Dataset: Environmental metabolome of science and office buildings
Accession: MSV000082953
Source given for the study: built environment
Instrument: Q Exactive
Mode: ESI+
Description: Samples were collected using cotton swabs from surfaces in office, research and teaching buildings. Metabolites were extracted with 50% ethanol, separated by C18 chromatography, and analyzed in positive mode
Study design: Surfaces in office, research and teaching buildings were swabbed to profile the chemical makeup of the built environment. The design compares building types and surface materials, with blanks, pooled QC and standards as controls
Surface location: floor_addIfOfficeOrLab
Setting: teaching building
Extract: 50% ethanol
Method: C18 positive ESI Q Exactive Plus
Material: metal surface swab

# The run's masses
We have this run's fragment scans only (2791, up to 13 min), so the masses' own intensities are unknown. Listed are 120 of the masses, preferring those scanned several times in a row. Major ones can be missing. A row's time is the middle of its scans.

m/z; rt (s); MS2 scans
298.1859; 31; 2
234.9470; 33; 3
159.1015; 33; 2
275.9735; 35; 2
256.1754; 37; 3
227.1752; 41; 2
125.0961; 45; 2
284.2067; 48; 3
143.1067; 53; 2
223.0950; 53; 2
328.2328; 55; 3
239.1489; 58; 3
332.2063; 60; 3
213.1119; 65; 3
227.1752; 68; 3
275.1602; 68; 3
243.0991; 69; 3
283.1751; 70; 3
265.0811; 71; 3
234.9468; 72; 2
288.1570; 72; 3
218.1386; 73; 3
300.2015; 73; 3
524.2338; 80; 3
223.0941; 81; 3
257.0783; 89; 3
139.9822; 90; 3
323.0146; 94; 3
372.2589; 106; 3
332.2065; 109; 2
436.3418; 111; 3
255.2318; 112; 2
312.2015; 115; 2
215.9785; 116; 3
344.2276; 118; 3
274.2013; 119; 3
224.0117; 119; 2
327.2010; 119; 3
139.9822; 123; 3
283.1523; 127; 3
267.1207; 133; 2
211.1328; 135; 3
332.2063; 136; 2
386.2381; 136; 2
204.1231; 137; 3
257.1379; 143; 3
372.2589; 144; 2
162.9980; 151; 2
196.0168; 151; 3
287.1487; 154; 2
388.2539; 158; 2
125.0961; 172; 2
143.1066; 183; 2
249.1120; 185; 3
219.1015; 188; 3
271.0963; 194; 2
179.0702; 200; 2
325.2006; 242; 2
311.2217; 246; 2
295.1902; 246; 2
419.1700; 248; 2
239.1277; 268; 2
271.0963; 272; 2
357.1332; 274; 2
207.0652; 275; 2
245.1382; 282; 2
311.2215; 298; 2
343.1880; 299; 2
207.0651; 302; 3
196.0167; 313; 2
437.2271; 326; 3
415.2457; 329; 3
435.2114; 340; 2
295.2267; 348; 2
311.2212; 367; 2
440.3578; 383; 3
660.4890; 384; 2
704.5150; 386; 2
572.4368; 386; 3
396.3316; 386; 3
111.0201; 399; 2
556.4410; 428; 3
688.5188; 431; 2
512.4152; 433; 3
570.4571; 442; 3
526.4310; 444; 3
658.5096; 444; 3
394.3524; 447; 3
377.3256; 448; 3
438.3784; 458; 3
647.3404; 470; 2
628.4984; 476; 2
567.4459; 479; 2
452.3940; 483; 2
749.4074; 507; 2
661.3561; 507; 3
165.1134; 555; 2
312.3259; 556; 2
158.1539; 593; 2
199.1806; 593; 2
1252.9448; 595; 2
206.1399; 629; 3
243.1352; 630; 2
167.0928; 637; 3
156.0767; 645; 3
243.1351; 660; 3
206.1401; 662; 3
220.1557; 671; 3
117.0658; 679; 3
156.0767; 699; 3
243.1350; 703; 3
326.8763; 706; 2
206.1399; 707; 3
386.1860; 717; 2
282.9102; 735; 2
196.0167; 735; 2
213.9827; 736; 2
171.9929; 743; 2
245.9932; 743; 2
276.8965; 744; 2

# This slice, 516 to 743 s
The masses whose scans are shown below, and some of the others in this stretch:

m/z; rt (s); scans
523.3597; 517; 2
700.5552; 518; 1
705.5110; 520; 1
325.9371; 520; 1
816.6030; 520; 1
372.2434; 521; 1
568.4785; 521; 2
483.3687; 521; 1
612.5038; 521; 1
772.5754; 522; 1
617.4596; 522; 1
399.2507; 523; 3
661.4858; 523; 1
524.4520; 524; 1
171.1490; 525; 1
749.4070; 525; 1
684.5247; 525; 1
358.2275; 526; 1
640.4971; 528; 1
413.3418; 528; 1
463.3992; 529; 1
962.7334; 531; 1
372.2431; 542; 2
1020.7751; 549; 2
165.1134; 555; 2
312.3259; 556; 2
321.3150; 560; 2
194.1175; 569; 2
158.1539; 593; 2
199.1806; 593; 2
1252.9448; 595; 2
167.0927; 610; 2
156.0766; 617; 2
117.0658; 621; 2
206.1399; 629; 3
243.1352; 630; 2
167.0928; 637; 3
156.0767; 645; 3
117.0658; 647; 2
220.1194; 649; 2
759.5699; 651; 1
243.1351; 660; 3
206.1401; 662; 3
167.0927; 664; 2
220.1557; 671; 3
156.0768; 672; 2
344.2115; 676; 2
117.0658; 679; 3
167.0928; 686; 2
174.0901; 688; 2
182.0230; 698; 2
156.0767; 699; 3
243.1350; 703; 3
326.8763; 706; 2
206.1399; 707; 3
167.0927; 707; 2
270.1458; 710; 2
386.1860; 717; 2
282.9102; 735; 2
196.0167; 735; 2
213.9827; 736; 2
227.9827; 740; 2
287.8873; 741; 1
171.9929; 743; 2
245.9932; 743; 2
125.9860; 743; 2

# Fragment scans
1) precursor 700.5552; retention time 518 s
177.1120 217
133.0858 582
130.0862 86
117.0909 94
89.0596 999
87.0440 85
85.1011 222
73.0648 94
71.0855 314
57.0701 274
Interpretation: Tentatively CCCCCCCCCCCCCCCCOCCOCCOCCOCCOCCOCCOCCOCCOCCOCCO or a related isomer (C36H74O11, [M+NH4]+). Likely class: Organooxygen compounds.
Chance of each structure for C36H74O11 [M+NH4]+: CCCCCCCCCCCCCCCCOCCOCCOCCOCCOCCOCCOCCOCCOCCOCCO 0.40 | none of these 0.60
Annotated peaks: 57.0701 C4H9+ | 71.0855 C5H11+ | 73.0648 C4H9O+ | 85.1011 C6H13+ | 87.0440 C4H7O2+ | 89.0596 C4H9O2+ | 117.0909 C6H13O2+ | 133.0858 C6H13O3+ | 177.1120 C8H17O4+

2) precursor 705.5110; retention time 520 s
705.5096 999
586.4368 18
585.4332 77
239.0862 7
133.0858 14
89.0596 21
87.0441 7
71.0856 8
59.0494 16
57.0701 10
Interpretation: Appears at about the same time as scan 1, and the two masses fit one molecule, C36H74O11, as [M+NH4]+ there and [M+Na]+ here. The ion is then C36H74NaO11+.
Annotated peaks: 57.0701 C4H9+ | 59.0494 C3H7O+ | 71.0856 C5H11+ | 87.0441 C4H7O2+ | 89.0596 C4H9O2+ | 133.0858 C6H13O3+ | 585.4332 C31H62NaO8+ | 705.5096 C36H74NaO11+ precursor

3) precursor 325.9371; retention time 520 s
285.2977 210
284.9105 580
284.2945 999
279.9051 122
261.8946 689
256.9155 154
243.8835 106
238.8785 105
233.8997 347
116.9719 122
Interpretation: Reads as inorganic or metal-containing ion.

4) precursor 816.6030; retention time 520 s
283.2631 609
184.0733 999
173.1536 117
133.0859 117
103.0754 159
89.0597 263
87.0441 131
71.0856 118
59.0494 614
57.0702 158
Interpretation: Small ions: 173.1536 C10H21O2+, 133.0859 C6H13O3+, 103.0754 C5H11O2+, 89.0597 C4H9O2+, 87.0441 C4H7O2+, 71.0856 C5H11+, 59.0494 C3H7O+, 57.0702 C4H9+. Possible markers: 89.0597 (polyethylene glycol unit).

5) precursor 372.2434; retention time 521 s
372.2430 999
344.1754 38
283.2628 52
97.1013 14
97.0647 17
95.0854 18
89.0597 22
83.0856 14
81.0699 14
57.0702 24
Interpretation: Small ions: 97.1013 C7H13+, 97.0647 C6H9O+, 95.0854 C7H11+, 89.0597 C4H9O2+, 83.0856 C6H11+, 81.0699 C6H9+, 57.0702 C4H9+. Possible markers: 89.0597 (polyethylene glycol unit).

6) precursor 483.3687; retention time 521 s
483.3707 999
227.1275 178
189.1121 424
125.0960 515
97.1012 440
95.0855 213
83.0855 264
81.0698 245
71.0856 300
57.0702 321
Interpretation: Ranked ion formulas (unconfirmed): C28H51O6+, score 0.68. Top candidate: [M+H]+ of C28H50O6. If C28H51O6+: fragments: 227.1275 C12H19O4+, 189.1121 C9H17O4+, 125.0960 C8H13O+, 97.1012 C7H13+, 95.0855 C7H11+, 83.0855 C6H11+, 81.0698 C6H9+, 71.0856 C5H11+, 57.0702 C4H9+.

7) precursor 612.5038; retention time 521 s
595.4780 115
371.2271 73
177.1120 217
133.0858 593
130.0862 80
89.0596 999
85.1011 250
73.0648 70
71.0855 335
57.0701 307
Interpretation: Tentatively CCCCCCCCCCCCOCCOCCOCCOCCOCCOCCOCCOCCOCCCC or a related isomer (C32H66O9, [M+NH4]+).
Annotated peaks: 57.0701 C4H9+ | 71.0855 C5H11+ | 73.0648 C4H9O+ | 85.1011 C6H13+ | 371.2271 C16H35O9+ | 595.4780 C32H67O9+ (loss of NH3)

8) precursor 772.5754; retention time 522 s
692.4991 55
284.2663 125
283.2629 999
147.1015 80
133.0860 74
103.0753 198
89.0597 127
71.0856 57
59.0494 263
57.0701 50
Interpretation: Small ions: 147.1015 C7H15O3+, 133.0860 C6H13O3+, 103.0753 C5H11O2+, 89.0597 C4H9O2+, 71.0856 C5H11+, 59.0494 C3H7O+.

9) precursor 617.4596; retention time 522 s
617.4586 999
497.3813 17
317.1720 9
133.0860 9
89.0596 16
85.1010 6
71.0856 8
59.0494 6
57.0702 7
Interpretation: Comes out with scan 7, and together they fit one molecule, C32H66O9, as [M+NH4]+ there and [M+Na]+ here. That would make the ion C32H66NaO9+.
Chance of each structure for C32H66O9 [M+Na]+: CCCCCCCCCCCCCCCCOCCOCCOCCOCCOCCOCCOCCOCCO 0.49 | CCCCCCCCCCCCCOCC(C)OCC(C)OCC(C)OCCOCCOCCOCCOCCO 0.03 | none of these 0.48
Annotated peaks: 57.0702 C4H9+ | 59.0494 C3H7O+ | 71.0856 C5H11+ | 85.1010 C6H13+ | 497.3813 C27H54NaO6+ | 617.4586 C32H66NaO9+ precursor

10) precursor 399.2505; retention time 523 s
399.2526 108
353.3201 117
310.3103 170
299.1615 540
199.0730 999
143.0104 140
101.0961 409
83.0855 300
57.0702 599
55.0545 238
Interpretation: Likely Tri(butoxyethyl)phosphate, CCCCOCCOP(=O)(OCCOCCCC)OCCOCCCC (C18H39O7P, [M+H]+).
Chance of each structure for C18H39O7P [M+H]+: Tri(butoxyethyl)phosphate, CCCCOCCOP(=O)(OCCOCCCC)OCCOCCCC 0.77 | none of these 0.23
Annotated peaks: 55.0545 C4H7+ | 57.0702 C4H9+ (piece *CCCC) | 83.0855 C6H11+ | 101.0961 C6H13O+ (piece *CCOCCCC) | 143.0104 C2H8O5P+ | 199.0730 C6H16O5P+ | 299.1615 C12H28O6P+ (piece *OP(=O)(OCCOCCCC)OCCOCCCC) | 399.2526 C18H40O7P+ precursor

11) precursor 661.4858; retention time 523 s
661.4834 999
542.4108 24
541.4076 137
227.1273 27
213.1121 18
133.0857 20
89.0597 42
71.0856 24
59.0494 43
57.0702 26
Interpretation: Best ion formula, uncertain: C34H70NaO10+.
Annotated peaks: 57.0702 C4H9+ | 59.0494 C3H7O+ | 71.0856 C5H11+ | 213.1121 C11H17O4+ | 227.1273 C12H19O4+ | 661.4834 C34H70NaO10+ precursor

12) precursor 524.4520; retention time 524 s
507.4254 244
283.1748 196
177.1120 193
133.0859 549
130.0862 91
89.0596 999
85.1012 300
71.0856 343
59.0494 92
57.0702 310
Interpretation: Tentatively CCCCCCCCCCCCCCCCOCCOCCOCCOCCOCCOCCO or a related isomer (C28H58O7, [M+NH4]+).
Annotated peaks: 57.0702 C4H9+ | 59.0494 C3H7O+ | 71.0856 C5H11+ | 85.1012 C6H13+ | 283.1748 C12H27O7+ | 507.4254 C28H59O7+ (loss of NH3)

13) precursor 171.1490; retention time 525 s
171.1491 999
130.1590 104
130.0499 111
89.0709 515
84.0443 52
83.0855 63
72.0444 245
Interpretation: Ion C9H19N2O+, likely [M+H]+ of C9H18N2O; structure open.
Chance of each structure for C9H18N2O [M+H]+: 3-Cyclohexyl-1,1-dimethylurea, CN(C)C(=O)NC1CCCCC1 0.24 | none of these 0.76
Annotated peaks: 72.0444 C3H6NO+ (loss of C6H13N) | 83.0855 C6H11+ (loss of C3H8N2O) | 84.0443 C4H6NO+ (loss of C5H13N) | 89.0709 C3H9N2O+ (loss of C6H10) | 171.1491 C9H19N2O+ precursor

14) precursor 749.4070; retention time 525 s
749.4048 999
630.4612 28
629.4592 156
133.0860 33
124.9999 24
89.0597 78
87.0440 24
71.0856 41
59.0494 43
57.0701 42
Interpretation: Small ions: 133.0860 C6H13O3+, 89.0597 C4H9O2+, 87.0440 C4H7O2+, 71.0856 C5H11+, 59.0494 C3H7O+, 57.0701 C4H9+. Possible markers: 133.0860 (polyethylene glycol unit), 89.0597 (polyethylene glycol unit).

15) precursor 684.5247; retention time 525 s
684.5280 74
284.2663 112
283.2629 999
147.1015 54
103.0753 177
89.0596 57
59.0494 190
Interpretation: Tentatively CCCCCCCCCCCCCCCC(=O)OCCOCCOCCOCCOCCOCCOCCOCCOCCOC or a related isomer (C35H70O11, [M+NH4]+).
Annotated peaks: 59.0494 C3H7O+ | 89.0596 C4H9O2+ | 103.0753 C5H11O2+ | 147.1015 C7H15O3+ | 283.2629 C18H35O2+ | 684.5280 C35H74NO11+ precursor

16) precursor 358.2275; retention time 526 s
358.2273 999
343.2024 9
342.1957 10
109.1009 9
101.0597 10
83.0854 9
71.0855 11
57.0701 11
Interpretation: Best ion formula, uncertain: C24H28N3+.
Chance of each structure: CNc1ccc(C(=C2C=CC(=[N+](C)C)C=C2)c2ccc(N(C)C)cc2)cc1 as [M]+ 0.20 | CC(C)(C)c1ccc2c(c1)C(=Nc1[nH]cc3cc(C(C)(C)C)ccc13)N=C2 as [M+H]+ 0.03 | CC(C)(C)c1ccc2c(c1)C(=Nc1[nH]cc3ccc(C(C)(C)C)cc13)N=C2 as [M+H]+ 0.03 | CC(C)(C)c1ccc2c(c1)C=NC2=Nc1[nH]cc2cc(C(C)(C)C)ccc12 as [M+H]+ 0.03 | none of these 0.71
Annotated peaks: 57.0701 C4H9+ | 71.0855 C5H11+ | 83.0854 C6H11+ | 109.1009 C8H13+ | 342.1957 C23H24N3+ (loss of CH4) | 358.2273 C24H28N3+ precursor

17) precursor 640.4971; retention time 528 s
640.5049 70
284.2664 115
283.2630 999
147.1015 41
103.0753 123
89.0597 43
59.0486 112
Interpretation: Tentatively CCCCCCCCCCCCCCCC(=O)OCCOCCOCCOCCOCCOCCOCCOCCOC or a related isomer (C33H66O10, [M+NH4]+).
Annotated peaks: 59.0486 C3H7O+ | 89.0597 C4H9O2+ | 103.0753 C5H11O2+ | 147.1015 C7H15O3+ | 283.2630 C18H35O2+ | 640.5049 C33H70NO10+ precursor

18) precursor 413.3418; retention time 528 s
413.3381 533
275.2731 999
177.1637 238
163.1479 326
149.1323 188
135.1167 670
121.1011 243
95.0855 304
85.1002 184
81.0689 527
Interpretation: Small ions: 163.1479 C12H19+, 149.1323 C11H17+, 135.1167 C10H15+, 121.1011 C9H13+, 95.0855 C7H11+.

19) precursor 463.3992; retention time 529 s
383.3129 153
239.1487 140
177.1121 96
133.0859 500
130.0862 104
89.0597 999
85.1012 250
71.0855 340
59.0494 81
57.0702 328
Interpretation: Tentatively 2-[2-[2-[2-(2-hexadecoxyethoxy)ethoxy]ethoxy]ethoxy]ethanol, CCCCCCCCCCCCCCCCOCCOCCOCCOCCOCCO or a related isomer (C26H54O6, [M+H]+).
Chance of each structure for C26H54O6 [M+H]+: 2-[2-[2-[2-(2-hexadecoxyethoxy)ethoxy]ethoxy]ethoxy]ethanol, CCCCCCCCCCCCCCCCOCCOCCOCCOCCOCCO 0.38 | none of these 0.62
Annotated peaks: 57.0702 C4H9+ | 59.0494 C3H7O+ | 71.0855 C5H11+ | 85.1012 C6H13+ | 239.1487 C10H23O6+

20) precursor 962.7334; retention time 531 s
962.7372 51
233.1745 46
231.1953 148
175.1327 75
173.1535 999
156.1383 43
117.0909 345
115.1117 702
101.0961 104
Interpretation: Best ion formula, uncertain: C49H104NO16+.
Chance of each structure for C49H100O16 [M+NH4]+: CCCCOCC(C)OCC(C)OCC(C)OCC(C)OCC(C)OCC(C)OCC(C)OCC(C)OCC(C)OCC(C)OCC(C)OCC(C)OCC(C)OCC(C)OCC(C)O (in silico) 0.13 | none of these 0.87
Annotated peaks: 101.0961 C6H13O+ | 115.1117 C7H15O+ | 117.0909 C6H13O2+ | 156.1383 C9H18NO+ | 173.1535 C10H21O2+ | 175.1327 C9H19O3+ | 231.1953 C13H27O3+ | 233.1745 C12H25O4+ | 962.7372 C49H104NO16+ precursor

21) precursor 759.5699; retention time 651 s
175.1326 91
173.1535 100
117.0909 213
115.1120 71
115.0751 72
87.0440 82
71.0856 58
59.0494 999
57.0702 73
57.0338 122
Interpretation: Small ions: 173.1535 C10H21O2+, 117.0909 C6H13O2+, 115.1120 C7H15O+, 115.0751 C6H11O2+, 87.0440 C4H7O2+, 71.0856 C5H11+, 59.0494 C3H7O+, 57.0702 C4H9+, 57.0338 C3H5O+. Ranked ion formulas (unconfirmed): C53H75O3+, score 0.48.

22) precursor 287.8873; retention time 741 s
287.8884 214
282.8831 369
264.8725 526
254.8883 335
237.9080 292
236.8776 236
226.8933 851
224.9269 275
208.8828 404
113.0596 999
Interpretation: Reads as inorganic or metal-containing ion.

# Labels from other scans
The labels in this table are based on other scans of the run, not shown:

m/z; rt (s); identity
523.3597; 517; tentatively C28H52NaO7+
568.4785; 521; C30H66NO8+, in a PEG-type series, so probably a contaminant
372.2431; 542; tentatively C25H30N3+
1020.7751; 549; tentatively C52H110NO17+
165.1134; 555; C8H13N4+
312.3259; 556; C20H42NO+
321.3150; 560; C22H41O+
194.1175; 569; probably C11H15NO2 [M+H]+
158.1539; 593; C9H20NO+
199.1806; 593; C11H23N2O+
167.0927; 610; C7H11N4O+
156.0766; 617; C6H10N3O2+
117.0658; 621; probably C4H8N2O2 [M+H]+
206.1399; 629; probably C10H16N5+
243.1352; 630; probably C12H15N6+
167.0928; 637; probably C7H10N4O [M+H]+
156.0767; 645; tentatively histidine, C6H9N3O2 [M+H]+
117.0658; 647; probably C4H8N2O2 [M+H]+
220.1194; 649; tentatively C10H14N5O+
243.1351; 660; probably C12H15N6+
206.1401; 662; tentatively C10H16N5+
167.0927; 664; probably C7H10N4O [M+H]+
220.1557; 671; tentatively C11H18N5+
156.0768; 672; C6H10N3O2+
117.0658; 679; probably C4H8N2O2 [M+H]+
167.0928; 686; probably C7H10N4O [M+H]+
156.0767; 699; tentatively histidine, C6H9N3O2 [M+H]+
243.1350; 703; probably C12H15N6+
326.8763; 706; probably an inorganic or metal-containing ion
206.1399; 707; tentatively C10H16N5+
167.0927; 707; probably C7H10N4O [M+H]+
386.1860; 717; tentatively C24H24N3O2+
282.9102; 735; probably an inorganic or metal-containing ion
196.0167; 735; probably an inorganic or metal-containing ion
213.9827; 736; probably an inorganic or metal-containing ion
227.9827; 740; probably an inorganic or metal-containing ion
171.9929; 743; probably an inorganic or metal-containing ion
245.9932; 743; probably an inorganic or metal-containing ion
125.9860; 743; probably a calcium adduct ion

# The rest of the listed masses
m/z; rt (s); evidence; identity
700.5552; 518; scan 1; tentatively CCCCCCCCCCCCCCCCOCCOCCOCCOCCOCCOCCOCCOCCOCCOCCO or an isomer, C36H74O11 [M+NH4]+, usually a lab contaminant
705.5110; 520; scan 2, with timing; probably [M+Na]+ of the molecule that gives 700.5552 (C36H74O11), usually a lab contaminant
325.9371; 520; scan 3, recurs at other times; probably an inorganic or metal-containing ion (perhaps background, or a peak's tail)
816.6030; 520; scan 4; no label
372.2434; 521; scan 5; no label
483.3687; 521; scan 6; no label
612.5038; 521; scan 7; tentatively CCCCCCCCCCCCOCCOCCOCCOCCOCCOCCOCCOCCOCCCC or an isomer, C32H66O9 [M+NH4]+, usually a lab contaminant
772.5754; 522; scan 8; no label
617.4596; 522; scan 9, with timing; probably [M+Na]+ of the molecule that gives 612.5038 (tentatively CCCCCCCCCCCCOCCOCCOCCOCCOCCOCCOCCOCCOCCCC or an isomer), usually a lab contaminant
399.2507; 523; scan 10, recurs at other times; likely Tri(butoxyethyl)phosphate, C18H39O7P [M+H]+, usually a lab contaminant (perhaps background, or a peak's tail)
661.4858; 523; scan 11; tentatively C34H70NaO10+
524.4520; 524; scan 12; tentatively CCCCCCCCCCCCCCCCOCCOCCOCCOCCOCCOCCO or an isomer, C28H58O7 [M+NH4]+, usually a lab contaminant
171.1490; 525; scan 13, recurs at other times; probably C9H18N2O [M+H]+ (perhaps background, or a peak's tail)
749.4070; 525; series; likely a PEG-type polymer or detergent, in a series with steps of C2H4O
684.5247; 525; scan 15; tentatively CCCCCCCCCCCCCCCC(=O)OCCOCCOCCOCCOCCOCCOCCOCCOCCOC or an isomer, C35H70O11 [M+NH4]+, usually a lab contaminant
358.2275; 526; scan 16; tentatively C24H28N3+
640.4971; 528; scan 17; tentatively CCCCCCCCCCCCCCCC(=O)OCCOCCOCCOCCOCCOCCOCCOCCOC or an isomer, C33H66O10 [M+NH4]+, usually a lab contaminant
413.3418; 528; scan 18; no label
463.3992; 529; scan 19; tentatively 2-[2-[2-[2-(2-hexadecoxyethoxy)ethoxy]ethoxy]ethoxy]ethanol or an isomer, C26H54O6 [M+H]+, usually a lab contaminant
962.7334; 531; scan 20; tentatively C49H104NO16+
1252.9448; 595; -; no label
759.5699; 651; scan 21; no label
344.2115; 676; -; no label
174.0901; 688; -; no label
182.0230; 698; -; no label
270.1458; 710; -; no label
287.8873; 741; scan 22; probably an inorganic or metal-containing ion

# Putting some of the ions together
- At 518 s, 2 masses probably come from one molecule, tentatively CCCCCCCCCCCCCCCCOCCOCCOCCOCCOCCOCCOCCOCCOCCOCCO or an isomer (C36H74O11), usually a lab contaminant: 700.5552 [M+NH4]+ and 705.5110 [M+Na]+.
- At 521 s, 2 masses probably come from one molecule, tentatively CCCCCCCCCCCCOCCOCCOCCOCCOCCOCCOCCOCCOCCCC or an isomer (C32H66O9), usually a lab contaminant: 612.5038 [M+NH4]+ and 617.4596 [M+Na]+.